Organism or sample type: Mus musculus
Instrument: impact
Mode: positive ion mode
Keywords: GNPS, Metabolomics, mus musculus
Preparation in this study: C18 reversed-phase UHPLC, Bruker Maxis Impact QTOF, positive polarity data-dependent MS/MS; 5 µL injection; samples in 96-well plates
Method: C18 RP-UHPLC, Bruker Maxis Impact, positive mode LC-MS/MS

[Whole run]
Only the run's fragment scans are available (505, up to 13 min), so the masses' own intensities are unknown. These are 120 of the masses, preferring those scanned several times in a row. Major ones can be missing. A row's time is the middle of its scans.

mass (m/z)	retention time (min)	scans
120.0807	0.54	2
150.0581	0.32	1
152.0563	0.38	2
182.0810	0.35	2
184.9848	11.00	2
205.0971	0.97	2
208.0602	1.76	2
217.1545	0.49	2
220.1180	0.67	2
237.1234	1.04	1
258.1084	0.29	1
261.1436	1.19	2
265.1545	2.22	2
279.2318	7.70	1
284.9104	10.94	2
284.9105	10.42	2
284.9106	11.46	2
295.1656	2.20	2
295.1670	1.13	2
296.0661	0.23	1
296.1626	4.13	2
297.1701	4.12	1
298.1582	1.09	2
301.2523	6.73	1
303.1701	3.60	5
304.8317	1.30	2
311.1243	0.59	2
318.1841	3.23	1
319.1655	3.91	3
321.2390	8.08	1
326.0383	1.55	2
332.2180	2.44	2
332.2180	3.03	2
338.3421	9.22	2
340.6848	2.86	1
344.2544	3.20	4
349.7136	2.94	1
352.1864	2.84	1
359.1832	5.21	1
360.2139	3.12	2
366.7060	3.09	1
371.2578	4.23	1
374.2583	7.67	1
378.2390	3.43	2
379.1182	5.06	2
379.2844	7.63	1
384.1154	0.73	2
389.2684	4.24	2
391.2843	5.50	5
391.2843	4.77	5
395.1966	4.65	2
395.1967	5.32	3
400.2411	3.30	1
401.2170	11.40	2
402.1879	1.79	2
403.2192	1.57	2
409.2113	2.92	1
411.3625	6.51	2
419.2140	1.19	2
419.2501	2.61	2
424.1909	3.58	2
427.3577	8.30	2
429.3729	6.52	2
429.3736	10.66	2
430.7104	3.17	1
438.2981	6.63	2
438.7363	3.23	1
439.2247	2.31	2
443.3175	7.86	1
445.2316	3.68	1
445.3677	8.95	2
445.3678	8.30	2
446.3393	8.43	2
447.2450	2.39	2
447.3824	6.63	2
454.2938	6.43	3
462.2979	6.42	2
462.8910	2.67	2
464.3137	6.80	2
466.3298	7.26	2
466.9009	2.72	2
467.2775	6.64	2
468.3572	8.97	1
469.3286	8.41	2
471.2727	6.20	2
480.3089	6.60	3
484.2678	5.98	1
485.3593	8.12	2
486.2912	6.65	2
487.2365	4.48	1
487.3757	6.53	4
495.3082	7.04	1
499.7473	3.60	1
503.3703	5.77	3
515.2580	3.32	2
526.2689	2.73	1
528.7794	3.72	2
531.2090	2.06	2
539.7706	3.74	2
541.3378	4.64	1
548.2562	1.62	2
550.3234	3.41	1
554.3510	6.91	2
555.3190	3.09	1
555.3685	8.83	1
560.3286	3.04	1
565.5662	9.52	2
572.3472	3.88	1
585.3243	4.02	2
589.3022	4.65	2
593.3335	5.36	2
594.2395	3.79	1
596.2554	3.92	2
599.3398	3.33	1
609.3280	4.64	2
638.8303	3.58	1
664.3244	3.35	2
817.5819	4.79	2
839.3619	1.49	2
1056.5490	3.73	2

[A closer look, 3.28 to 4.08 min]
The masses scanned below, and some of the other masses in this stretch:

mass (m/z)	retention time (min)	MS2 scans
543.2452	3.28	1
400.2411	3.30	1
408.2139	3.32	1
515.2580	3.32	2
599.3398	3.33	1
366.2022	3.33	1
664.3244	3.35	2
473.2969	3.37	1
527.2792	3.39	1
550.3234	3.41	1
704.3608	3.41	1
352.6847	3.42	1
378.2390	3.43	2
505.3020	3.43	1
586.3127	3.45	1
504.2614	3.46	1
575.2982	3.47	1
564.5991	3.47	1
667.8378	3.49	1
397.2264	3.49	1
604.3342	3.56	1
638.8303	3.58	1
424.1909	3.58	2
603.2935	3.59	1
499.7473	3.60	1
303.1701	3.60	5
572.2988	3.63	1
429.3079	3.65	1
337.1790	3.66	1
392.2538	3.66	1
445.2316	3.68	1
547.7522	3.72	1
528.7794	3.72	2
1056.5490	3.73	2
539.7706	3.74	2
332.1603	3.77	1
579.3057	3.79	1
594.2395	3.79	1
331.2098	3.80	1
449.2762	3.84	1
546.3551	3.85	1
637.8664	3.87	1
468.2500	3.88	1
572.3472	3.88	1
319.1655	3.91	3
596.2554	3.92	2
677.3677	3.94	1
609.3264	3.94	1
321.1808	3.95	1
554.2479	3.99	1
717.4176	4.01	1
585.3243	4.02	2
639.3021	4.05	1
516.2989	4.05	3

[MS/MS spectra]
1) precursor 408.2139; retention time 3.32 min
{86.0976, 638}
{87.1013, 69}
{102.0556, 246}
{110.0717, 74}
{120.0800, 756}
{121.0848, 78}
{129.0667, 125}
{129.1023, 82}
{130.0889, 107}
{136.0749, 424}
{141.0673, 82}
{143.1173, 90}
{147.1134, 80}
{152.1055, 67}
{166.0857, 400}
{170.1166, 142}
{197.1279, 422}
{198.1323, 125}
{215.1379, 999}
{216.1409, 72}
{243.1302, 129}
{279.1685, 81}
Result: [M+H]+ of C20H29N3O6; a weak lead is Glu-Ile-Phe, CCC(C)C(NC(=O)C(N)CCC(=O)O)C(=O)NC(Cc1ccccc1)C(=O)O or something close to it.
Assigned peaks:
- 215.1379 C10H19N2O3+
- 197.1279 C10H17N2O2+
- 170.1166 C9H16NO2+
- 166.0857 C9H12NO2+
- 147.1134 C6H15N2O2+
- 143.1173 C7H15N2O+
- 136.0749 C8H10NO+
- 129.1023 C6H13N2O+
- 129.0667 C5H9N2O2+
- 120.0800 C8H10N+
- 110.0717 C5H8N3+
- 102.0556 C4H8NO2+

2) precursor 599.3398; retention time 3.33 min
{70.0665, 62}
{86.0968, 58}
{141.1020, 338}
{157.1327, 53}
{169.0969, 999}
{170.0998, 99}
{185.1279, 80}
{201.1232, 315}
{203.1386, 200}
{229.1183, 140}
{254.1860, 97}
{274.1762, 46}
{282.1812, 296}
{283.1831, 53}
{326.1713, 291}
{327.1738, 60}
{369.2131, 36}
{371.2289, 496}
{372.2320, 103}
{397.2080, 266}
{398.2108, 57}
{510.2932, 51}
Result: Likely formula C27H46N6O9 ([M+H]+, ion C27H47N6O9+). Class: Polypeptides.
Assigned peaks:
- 397.2080 C18H29N4O6+
- 371.2289 C17H31N4O5+
- 326.1713 C15H24N3O5+
- 282.1812 C14H24N3O3+
- 274.1762 C12H24N3O4+
- 254.1860 C13H24N3O2+
- 229.1183 C10H17N2O4+
- 203.1386 C9H19N2O3+
- 201.1232 C9H17N2O3+
- 185.1279 C9H17N2O2+
- 169.0969 C8H13N2O2+
- 157.1327 C8H17N2O+
- 141.1020 C7H13N2O+
- 86.0968 C5H12N+

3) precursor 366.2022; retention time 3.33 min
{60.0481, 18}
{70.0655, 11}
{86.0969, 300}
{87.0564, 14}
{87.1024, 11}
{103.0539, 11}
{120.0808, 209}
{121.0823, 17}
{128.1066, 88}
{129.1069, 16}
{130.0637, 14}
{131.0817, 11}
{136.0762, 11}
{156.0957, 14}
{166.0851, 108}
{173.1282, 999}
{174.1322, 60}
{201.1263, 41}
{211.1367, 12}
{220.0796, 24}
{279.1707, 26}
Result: [M+H]+ of C18H27N3O5; a weak lead is Ser-Leu-Phe, CC(C)CC(NC(=O)C(N)CO)C(=O)NC(Cc1ccccc1)C(=O)O or something close to it. Class: Polypeptides.
Ranked candidates for C18H27N3O5 [M+H]+:
- Ser-Leu-Phe, CC(C)CC(NC(=O)C(N)CO)C(=O)NC(Cc1ccccc1)C(=O)O (0.26)
- Ser-Ile-Phe, CCC(C)C(NC(=O)C(N)CO)C(=O)NC(Cc1ccccc1)C(=O)O (0.07)
- other (0.67)
Assigned peaks:
- 201.1263 C14H17O+
- 173.1282 C8H17N2O2+
- 166.0851 C9H12NO2+
- 128.1066 C7H14NO+
- 120.0808 C8H10N+
- 86.0969 C5H12N+

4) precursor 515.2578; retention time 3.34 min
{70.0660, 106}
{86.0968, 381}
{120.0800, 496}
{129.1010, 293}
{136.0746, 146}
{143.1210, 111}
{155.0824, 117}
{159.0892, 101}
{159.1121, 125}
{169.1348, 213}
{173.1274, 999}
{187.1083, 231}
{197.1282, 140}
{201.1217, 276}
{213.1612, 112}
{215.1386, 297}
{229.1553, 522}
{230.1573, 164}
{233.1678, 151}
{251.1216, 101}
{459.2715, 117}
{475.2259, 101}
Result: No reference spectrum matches. No formula scored well. Fragments with one fitting formula: 120.0800 C8H10N+, 86.0968 C5H12N+. Commonly read as 120.0800 (phenylalanine immonium), 86.0968 (leucine or isoleucine immonium), though other structures fit.

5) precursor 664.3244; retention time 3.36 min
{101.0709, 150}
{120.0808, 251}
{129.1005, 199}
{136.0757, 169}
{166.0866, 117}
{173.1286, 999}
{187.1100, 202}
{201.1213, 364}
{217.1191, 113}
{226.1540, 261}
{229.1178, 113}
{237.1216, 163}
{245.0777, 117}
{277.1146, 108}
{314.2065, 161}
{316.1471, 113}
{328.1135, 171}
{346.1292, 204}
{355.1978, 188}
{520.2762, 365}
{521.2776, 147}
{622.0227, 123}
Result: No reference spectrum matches. No formula scored well. Fragments with one fitting formula: 173.1286 C8H17N2O2+, 166.0866 C9H12NO2+, 136.0757 C8H10NO+, 120.0808 C8H10N+, 101.0709 C4H9N2O+. Commonly read as 136.0757 (tyrosine immonium), 120.0808 (phenylalanine immonium), though other structures fit.

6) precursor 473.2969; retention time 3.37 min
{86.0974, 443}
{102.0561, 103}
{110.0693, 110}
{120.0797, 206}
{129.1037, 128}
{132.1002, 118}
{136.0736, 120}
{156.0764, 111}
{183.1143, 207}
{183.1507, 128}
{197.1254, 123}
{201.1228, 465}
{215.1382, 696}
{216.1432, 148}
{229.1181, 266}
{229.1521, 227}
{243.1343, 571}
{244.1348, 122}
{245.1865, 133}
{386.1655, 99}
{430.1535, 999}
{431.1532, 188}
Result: The ion is C22H41N4O7+. This scan alone may not settle the call.

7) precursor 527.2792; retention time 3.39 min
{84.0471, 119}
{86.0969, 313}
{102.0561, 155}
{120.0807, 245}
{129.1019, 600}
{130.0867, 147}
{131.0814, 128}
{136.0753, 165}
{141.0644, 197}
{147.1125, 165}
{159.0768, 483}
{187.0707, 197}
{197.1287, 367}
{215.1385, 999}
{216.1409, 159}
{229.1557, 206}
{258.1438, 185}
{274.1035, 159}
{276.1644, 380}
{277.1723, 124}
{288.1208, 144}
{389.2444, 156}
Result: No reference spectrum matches. Tentative formulas, best first: C26H43N2O7S+, score 0.43. Fragments with one fitting formula: 159.0768 C6H11N2O3+, 147.1125 C6H15N2O2+, 136.0753 C8H10NO+, 131.0814 C5H11N2O2+, 130.0867 C6H12NO2+, 129.1019 C6H13N2O+, 120.0807 C8H10N+, 86.0969 C5H12N+. Commonly read as 136.0753 (tyrosine immonium), 120.0807 (phenylalanine immonium), 86.0969 (leucine or isoleucine immonium), though other structures fit.

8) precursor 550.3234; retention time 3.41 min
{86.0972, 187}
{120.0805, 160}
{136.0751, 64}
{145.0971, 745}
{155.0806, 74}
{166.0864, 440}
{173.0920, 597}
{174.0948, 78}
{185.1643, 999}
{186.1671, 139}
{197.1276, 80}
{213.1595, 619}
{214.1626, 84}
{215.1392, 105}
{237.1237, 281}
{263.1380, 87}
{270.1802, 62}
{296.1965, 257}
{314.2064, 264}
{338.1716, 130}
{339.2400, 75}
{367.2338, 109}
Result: Likely formula C27H43N5O7 ([M+H]+, ion C27H44N5O7+).
Ranked candidates for C27H43N5O7 [M+H]+:
- CC(C)CC(NC(=O)C(N)C(C)C)C(=O)NC(C(=O)NC(C)C(=O)NC(Cc1ccccc1)C(=O)O)C(C)O (in silico) (0.14)
- other (0.86)
Assigned peaks:
- 367.2338 C18H31N4O4+
- 338.1716 C16H24N3O5+
- 314.2064 C15H28N3O4+
- 296.1965 C15H26N3O3+
- 270.1802 C13H24N3O3+
- 263.1380 C14H19N2O3+
- 237.1237 C12H17N2O3+
- 215.1392 C10H19N2O3+
- 213.1595 C11H21N2O2+
- 197.1276 C10H17N2O2+
- 185.1643 C10H21N2O+
- 173.0920 C7H13N2O3+
- 166.0864 C9H12NO2+
- 155.0806 C7H11N2O2+
- 145.0971 C6H13N2O2+
- 136.0751 C8H10NO+
- 120.0805 C8H10N+
- 86.0972 C5H12N+

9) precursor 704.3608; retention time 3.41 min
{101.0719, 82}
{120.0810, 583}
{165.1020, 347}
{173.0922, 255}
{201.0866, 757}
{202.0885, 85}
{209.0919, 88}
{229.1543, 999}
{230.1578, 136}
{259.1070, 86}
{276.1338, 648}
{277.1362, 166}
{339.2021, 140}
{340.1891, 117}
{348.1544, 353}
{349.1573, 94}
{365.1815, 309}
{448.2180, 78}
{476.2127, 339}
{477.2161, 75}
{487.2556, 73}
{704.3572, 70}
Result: Likely formula C33H49N7O10 ([M+H]+, ion C33H50N7O10+). Class: Polypeptides.
Assigned peaks:
- 704.3572 C33H50N7O10+ (precursor)
- 487.2556 C25H35N4O6+
- 476.2127 C22H30N5O7+
- 348.1544 C17H22N3O5+
- 276.1338 C14H18N3O3+
- 259.1070 C14H15N2O3+
- 229.1543 C11H21N2O3+
- 209.0919 C10H13N2O3+
- 201.0866 C8H13N2O4+
- 173.0922 C7H13N2O3+
- 165.1020 C9H13N2O+
- 120.0810 C8H10N+

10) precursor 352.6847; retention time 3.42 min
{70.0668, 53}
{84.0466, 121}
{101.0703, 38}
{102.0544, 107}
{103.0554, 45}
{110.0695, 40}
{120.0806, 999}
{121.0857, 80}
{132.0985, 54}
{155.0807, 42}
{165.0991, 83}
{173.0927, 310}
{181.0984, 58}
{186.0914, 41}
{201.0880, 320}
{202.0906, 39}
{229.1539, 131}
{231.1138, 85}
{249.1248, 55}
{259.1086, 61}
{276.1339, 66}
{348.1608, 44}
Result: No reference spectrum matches. No formula scored well. Fragments with one fitting formula: 120.0806 C8H10N+, 102.0544 C4H8NO2+. Commonly read as 120.0806 (phenylalanine immonium), though other structures fit.

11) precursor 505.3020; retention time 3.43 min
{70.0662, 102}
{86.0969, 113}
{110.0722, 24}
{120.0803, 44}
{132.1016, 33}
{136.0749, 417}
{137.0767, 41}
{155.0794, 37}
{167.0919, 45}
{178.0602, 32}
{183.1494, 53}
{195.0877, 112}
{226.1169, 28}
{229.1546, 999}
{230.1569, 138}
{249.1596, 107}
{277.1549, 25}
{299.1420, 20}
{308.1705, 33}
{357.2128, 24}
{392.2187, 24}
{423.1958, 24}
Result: [M+H]+ of C26H40N4O6; a weak lead is CCC(C)C(NC(=O)C1CCCN1C(=O)C(NC(=O)C(N)Cc1ccc(O)cc1)C(C)CC)C(=O)O or something close to it.
Assigned peaks:
- 249.1596 C14H21N2O2+
- 229.1546 C11H21N2O3+
- 195.0877 C8H11N4O2+
- 183.1494 C10H19N2O+
- 136.0749 C8H10NO+
- 120.0803 C8H10N+
- 86.0969 C5H12N+

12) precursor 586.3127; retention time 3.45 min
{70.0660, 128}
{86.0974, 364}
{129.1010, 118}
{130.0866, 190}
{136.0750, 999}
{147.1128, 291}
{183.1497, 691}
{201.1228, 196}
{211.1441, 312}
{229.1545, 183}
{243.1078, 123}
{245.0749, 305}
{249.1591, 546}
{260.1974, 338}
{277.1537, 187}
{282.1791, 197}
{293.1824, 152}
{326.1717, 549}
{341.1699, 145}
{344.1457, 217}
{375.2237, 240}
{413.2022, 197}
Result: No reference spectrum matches. Tentative formulas, best first: C31H44N3O8+, score 0.20. Fragments with one fitting formula: 147.1128 C6H15N2O2+, 130.0866 C6H12NO2+.

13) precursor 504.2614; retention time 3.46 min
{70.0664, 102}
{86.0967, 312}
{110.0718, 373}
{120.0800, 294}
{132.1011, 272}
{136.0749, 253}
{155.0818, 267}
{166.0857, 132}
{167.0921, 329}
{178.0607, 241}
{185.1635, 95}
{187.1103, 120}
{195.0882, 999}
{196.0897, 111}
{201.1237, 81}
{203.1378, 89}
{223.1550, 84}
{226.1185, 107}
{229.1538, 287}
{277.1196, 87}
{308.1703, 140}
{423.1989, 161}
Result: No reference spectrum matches. No formula scored well. Fragments with one fitting formula: 155.0818 C7H11N2O2+, 86.0967 C5H12N+. Commonly read as 86.0967 (leucine or isoleucine immonium), though other structures fit.

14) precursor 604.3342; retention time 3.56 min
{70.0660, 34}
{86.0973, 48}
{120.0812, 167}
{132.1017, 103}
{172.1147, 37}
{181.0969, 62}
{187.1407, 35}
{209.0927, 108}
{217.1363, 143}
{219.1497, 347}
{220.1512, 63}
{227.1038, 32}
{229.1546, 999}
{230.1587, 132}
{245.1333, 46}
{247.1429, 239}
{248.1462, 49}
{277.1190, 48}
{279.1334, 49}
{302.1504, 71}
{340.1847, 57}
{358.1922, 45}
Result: Likely formula C30H45N5O8 ([M+H]+, ion C30H46N5O8+). Class: Polypeptides.
Ranked candidates for C30H45N5O8 [M+H]+:
- CC(C)CC(NC(=O)C1CCCN1C(=O)C(CCC(=O)O)NC(=O)C(Cc1ccccc1)NC(=O)C(N)C(C)C)C(=O)O (in silico) (0.04)
- CCC(C)C(NC(=O)C1CCCN1C(=O)C(CCC(=O)O)NC(=O)C(Cc1ccccc1)NC(=O)C(N)C(C)C)C(=O)O (in silico) (0.04)
- CCC(C)C(NC(=O)C1CCCN1C(=O)C(CCC(=O)O)NC(=O)C(NC(=O)C(N)Cc1ccccc1)C(C)C)C(=O)O (in silico) (0.03)
- other (0.89)
Assigned peaks:
- 358.1922 C11H28N5O8+
- 302.1504 C16H20N3O3+
- 279.1334 C14H19N2O4+
- 277.1190 C14H17N2O4+
- 229.1546 C11H21N2O3+
- 219.1497 C13H19N2O+
- 209.0927 C10H13N2O3+
- 181.0969 C9H13N2O2+
- 132.1017 C6H14NO2+
- 120.0812 C8H10N+
- 86.0973 C5H12N+

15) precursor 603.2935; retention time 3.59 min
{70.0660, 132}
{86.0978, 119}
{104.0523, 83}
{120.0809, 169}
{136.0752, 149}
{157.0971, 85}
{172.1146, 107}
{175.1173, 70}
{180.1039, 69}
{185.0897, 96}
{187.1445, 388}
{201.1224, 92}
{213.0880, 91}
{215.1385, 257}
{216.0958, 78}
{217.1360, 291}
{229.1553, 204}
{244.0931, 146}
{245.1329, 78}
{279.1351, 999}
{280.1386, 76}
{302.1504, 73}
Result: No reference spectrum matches. No formula scored well. Fragments with one fitting formula: 157.0971 C7H13N2O2+, 120.0809 C8H10N+. Commonly read as 120.0809 (phenylalanine immonium), though other structures fit.

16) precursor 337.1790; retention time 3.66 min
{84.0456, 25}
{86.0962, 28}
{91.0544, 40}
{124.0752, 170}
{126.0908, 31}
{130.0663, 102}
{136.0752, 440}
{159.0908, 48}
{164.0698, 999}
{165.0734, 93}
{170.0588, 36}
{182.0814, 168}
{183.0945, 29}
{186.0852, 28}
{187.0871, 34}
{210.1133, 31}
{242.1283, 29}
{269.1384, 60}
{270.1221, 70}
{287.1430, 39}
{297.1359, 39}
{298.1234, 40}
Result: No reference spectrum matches. Tentative formulas, best first: C14H29N2O5S+, score 0.19. Fragments with one fitting formula: 136.0752 C8H10NO+. Commonly read as 136.0752 (tyrosine immonium), though other structures fit.

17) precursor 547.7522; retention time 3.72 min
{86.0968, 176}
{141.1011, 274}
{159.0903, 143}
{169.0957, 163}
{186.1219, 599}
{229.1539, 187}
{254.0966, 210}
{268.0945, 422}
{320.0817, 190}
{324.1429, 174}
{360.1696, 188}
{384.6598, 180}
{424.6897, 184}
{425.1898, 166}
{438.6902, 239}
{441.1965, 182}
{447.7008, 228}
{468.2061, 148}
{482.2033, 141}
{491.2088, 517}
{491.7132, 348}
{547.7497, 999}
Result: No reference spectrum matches. No formula scored well. Fragments with one fitting formula: 86.0968 C5H12N+. Commonly read as 86.0968 (leucine or isoleucine immonium), though other structures fit.

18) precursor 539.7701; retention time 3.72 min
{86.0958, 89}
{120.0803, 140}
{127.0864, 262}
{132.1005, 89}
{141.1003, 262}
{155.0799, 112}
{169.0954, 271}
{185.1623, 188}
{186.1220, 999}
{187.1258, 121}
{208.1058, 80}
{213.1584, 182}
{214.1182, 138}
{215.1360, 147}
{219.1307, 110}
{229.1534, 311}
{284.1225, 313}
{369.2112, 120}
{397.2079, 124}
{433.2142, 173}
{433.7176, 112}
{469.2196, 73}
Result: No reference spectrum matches. No formula scored well. Fragments with one fitting formula: 127.0864 C6H11N2O+, 120.0803 C8H10N+, 86.0958 C5H12N+.

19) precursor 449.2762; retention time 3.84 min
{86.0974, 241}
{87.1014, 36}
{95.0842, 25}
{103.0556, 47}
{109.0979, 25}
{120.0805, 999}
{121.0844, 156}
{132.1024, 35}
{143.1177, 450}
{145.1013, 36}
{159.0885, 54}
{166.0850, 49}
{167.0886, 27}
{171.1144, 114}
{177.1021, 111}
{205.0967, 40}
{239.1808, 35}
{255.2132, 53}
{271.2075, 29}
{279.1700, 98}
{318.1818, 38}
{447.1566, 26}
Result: Likely formula C23H36N4O5 ([M+H]+, ion C23H37N4O5+). Class: Polypeptides.
Assigned peaks:
- 279.1700 C15H23N2O3+
- 205.0967 C11H13N2O2+
- 177.1021 C10H13N2O+
- 143.1177 C7H15N2O+
- 120.0805 C8H10N+

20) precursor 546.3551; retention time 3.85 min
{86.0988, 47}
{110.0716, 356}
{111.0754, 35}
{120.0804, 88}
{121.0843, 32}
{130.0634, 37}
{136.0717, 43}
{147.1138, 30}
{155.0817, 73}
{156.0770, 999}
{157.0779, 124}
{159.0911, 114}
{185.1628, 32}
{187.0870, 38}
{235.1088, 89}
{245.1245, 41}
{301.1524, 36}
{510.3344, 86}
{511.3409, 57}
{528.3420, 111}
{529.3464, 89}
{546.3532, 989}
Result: Likely formula C30H47N3O6 ([M+H]+, ion C30H48N3O6+). Class: Steroids and steroid derivatives.
Ranked candidates for C30H47N3O6 [M+H]+:
- CC(CCC(=O)O)C1CCC2C3C(O)CC4CC(NC(Cc5cnc[nH]5)C(=O)O)CCC4(C)C3CC(O)C12C (0.21)
- His-CA, CC(CCC(=O)NC(Cc1cnc[nH]1)C(=O)O)C1CCC2C3C(O)CC4CC(O)CCC4(C)C3CC(O)C12C (0.07)
- His-bMCA, CC(CCC(=O)NC(Cc1cnc[nH]1)C(=O)O)C1CCC2C3C(O)C(O)C4CC(O)CCC4(C)C3CCC12C (in silico) (0.07)
- other (0.65)
Assigned peaks:
- 546.3532 C30H48N3O6+ (precursor)
- 528.3420 C30H46N3O5+ (H2O lost)
- 159.0911 C10H11N2+
- 156.0770 C6H10N3O2+
- 155.0817 C7H11N2O2+
- 136.0717 C3H10N3O3+
- 120.0804 C8H10N+
- 110.0716 C5H8N3+

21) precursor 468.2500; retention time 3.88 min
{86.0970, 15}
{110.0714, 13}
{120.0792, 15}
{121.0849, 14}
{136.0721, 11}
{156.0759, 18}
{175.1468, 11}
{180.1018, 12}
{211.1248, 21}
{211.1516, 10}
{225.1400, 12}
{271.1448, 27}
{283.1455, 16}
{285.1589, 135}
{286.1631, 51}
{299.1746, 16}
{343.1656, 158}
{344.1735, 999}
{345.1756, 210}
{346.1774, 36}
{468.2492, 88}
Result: The ion is C26H34N3O5+. May be an in-source fragment.
Assigned peaks:
- 468.2492 C26H34N3O5+ (precursor)
- 344.1735 C19H24N2O4+•
- 343.1656 C19H23N2O4+
- 285.1589 C17H21N2O2+

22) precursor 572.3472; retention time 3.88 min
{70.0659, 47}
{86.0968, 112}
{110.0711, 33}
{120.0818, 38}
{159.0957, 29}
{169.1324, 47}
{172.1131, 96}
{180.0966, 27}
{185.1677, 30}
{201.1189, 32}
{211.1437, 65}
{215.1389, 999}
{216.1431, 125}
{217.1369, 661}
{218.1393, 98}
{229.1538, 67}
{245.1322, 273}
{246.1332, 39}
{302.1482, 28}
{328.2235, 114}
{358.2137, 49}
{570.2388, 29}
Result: Likely formula C27H49N5O6S ([M+H]+, ion C27H50N5O6S+).
Assigned peaks:
- 328.2235 C16H30N3O4+
- 229.1538 C11H21N2O3+
- 217.1369 C10H21N2OS+
- 215.1389 C10H19N2O3+
- 211.1437 C11H19N2O2+
- 86.0968 C5H12N+
- 70.0659 C4H8N+

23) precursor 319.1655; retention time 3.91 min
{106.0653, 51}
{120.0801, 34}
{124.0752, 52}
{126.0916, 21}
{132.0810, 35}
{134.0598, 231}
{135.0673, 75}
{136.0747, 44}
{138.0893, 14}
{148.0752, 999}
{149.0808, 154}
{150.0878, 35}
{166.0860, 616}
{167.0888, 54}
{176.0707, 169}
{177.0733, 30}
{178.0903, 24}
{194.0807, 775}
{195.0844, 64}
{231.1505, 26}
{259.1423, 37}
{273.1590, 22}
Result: Likely formula C17H22N2O4 ([M+H]+, ion C17H23N2O4+).
Assigned peaks:
- 194.0807 C10H12NO3+
- 176.0707 C10H10NO2+
- 166.0860 C9H12NO2+
- 148.0752 C9H10NO+
- 136.0747 C8H10NO+
- 134.0598 C8H8NO+
- 124.0752 C7H10NO+
- 106.0653 C7H8N+

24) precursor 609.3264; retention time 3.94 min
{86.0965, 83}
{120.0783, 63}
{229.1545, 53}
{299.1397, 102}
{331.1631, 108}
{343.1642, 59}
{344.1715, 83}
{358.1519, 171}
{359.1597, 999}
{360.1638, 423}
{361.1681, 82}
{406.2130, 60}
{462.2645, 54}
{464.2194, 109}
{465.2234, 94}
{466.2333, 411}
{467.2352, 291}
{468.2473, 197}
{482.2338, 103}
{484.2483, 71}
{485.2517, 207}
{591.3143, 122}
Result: Likely formula C33H44N4O7 ([M+H]+, ion C33H45N4O7+).
Assigned peaks:
- 485.2517 C28H37O7+
- 484.2483 C31H34NO4+
- 482.2338 C31H32NO4+
- 468.2473 C26H34N3O5+
- 466.2333 C26H32N3O5+
- 462.2645 C29H36NO4+
- 406.2130 C24H28N3O3+
- 359.1597 C19H23N2O5+
- 358.1519 C19H22N2O5+•
- 343.1642 C19H23N2O4+
- 331.1631 C15H25NO7+•
- 299.1397 C17H19N2O3+
- 229.1545 C11H21N2O3+
- 86.0965 C5H12N+

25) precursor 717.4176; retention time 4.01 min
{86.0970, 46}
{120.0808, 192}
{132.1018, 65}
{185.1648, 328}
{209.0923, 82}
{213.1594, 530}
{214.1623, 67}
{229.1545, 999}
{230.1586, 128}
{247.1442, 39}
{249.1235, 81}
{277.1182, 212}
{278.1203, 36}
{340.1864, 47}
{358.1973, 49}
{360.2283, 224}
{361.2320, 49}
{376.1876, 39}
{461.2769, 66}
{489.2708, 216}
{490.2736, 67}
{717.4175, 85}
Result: Likely formula C36H56N6O9 ([M+H]+, ion C36H57N6O9+).
Assigned peaks:
- 717.4175 C36H57N6O9+ (precursor)
- 489.2708 C25H37N4O6+
- 360.2283 C20H30N3O3+
- 358.1973 C16H28N3O6+
- 340.1864 C16H26N3O5+
- 249.1235 C13H17N2O3+
- 229.1545 C11H21N2O3+
- 213.1594 C11H21N2O2+
- 209.0923 C10H13N2O3+
- 185.1648 C10H21N2O+
- 132.1018 C6H14NO2+
- 120.0808 C8H10N+
- 86.0970 C5H12N+

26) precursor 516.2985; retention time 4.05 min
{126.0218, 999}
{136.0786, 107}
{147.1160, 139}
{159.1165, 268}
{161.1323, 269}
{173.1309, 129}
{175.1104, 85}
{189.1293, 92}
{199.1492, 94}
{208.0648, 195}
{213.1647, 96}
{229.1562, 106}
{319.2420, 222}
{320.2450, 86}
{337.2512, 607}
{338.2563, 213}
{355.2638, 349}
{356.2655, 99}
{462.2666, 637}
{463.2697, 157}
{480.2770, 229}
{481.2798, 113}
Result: Likely formula C26H45NO7S ([M+H]+, ion C26H46NO7S+). Class: Steroids and steroid derivatives.
Assigned peaks:
- 480.2770 C26H42NO5S+ (2 H2O lost)
- 462.2666 C26H40NO4S+ (3 H2O lost)
- 355.2638 C24H35O2+
- 337.2512 C24H33O+
- 319.2420 C24H31+
- 161.1323 C12H17+
- 159.1165 C12H15+
- 147.1160 C11H15+
- 136.0786 C5H14NOS+
- 126.0218 C2H8NO3S+

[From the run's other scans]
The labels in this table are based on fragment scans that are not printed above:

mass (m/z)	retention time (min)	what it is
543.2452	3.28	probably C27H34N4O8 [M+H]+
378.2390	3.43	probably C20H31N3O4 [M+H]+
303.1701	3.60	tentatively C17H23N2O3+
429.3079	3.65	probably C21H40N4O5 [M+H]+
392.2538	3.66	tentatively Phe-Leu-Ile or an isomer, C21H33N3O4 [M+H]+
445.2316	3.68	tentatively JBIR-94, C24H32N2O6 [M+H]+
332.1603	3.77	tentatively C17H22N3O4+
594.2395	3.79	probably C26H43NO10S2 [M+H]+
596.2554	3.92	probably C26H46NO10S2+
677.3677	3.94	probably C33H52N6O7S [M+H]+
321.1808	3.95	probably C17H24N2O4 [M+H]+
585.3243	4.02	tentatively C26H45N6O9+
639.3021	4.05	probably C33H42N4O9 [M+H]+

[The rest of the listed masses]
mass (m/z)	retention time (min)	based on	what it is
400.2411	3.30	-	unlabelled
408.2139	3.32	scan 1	tentatively Glu-Ile-Phe or an isomer, C20H29N3O6 [M+H]+
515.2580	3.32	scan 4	unlabelled
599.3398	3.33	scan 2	probably C27H46N6O9 [M+H]+
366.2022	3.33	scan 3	tentatively Ser-Leu-Phe or an isomer, C18H27N3O5 [M+H]+
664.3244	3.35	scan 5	unlabelled
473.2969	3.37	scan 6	probably C22H41N4O7+
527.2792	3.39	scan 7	unlabelled
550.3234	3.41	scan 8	probably C27H43N5O7 [M+H]+
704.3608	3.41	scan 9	probably C33H49N7O10 [M+H]+
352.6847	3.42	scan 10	unlabelled
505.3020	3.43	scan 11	tentatively CCC(C)C(NC(=O)C1CCCN1C(=O)C(NC(=O)C(N)Cc1ccc(O)cc1)C(C)CC)C(=O)O or an isomer, C26H40N4O6 [M+H]+
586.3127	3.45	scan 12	unlabelled
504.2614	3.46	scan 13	unlabelled
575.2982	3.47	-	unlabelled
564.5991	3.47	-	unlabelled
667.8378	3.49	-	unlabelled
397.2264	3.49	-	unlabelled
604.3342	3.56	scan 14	probably C30H45N5O8 [M+H]+
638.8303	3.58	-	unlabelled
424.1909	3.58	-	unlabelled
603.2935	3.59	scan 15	unlabelled
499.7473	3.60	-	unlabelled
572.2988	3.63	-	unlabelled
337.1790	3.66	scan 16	unlabelled
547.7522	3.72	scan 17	unlabelled
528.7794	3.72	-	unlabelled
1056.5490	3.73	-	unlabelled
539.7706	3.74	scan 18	unlabelled
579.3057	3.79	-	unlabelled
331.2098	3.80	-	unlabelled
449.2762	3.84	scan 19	probably C23H36N4O5 [M+H]+
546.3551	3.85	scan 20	probably C30H47N3O6 [M+H]+
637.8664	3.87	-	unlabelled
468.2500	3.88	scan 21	probably C26H34N3O5+
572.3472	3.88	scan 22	probably C27H49N5O6S [M+H]+
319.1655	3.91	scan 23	probably C17H22N2O4 [M+H]+
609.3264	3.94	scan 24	probably C33H44N4O7 [M+H]+
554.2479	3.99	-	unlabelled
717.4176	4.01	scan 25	probably C36H56N6O9 [M+H]+
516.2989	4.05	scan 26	probably C26H45NO7S [M+H]+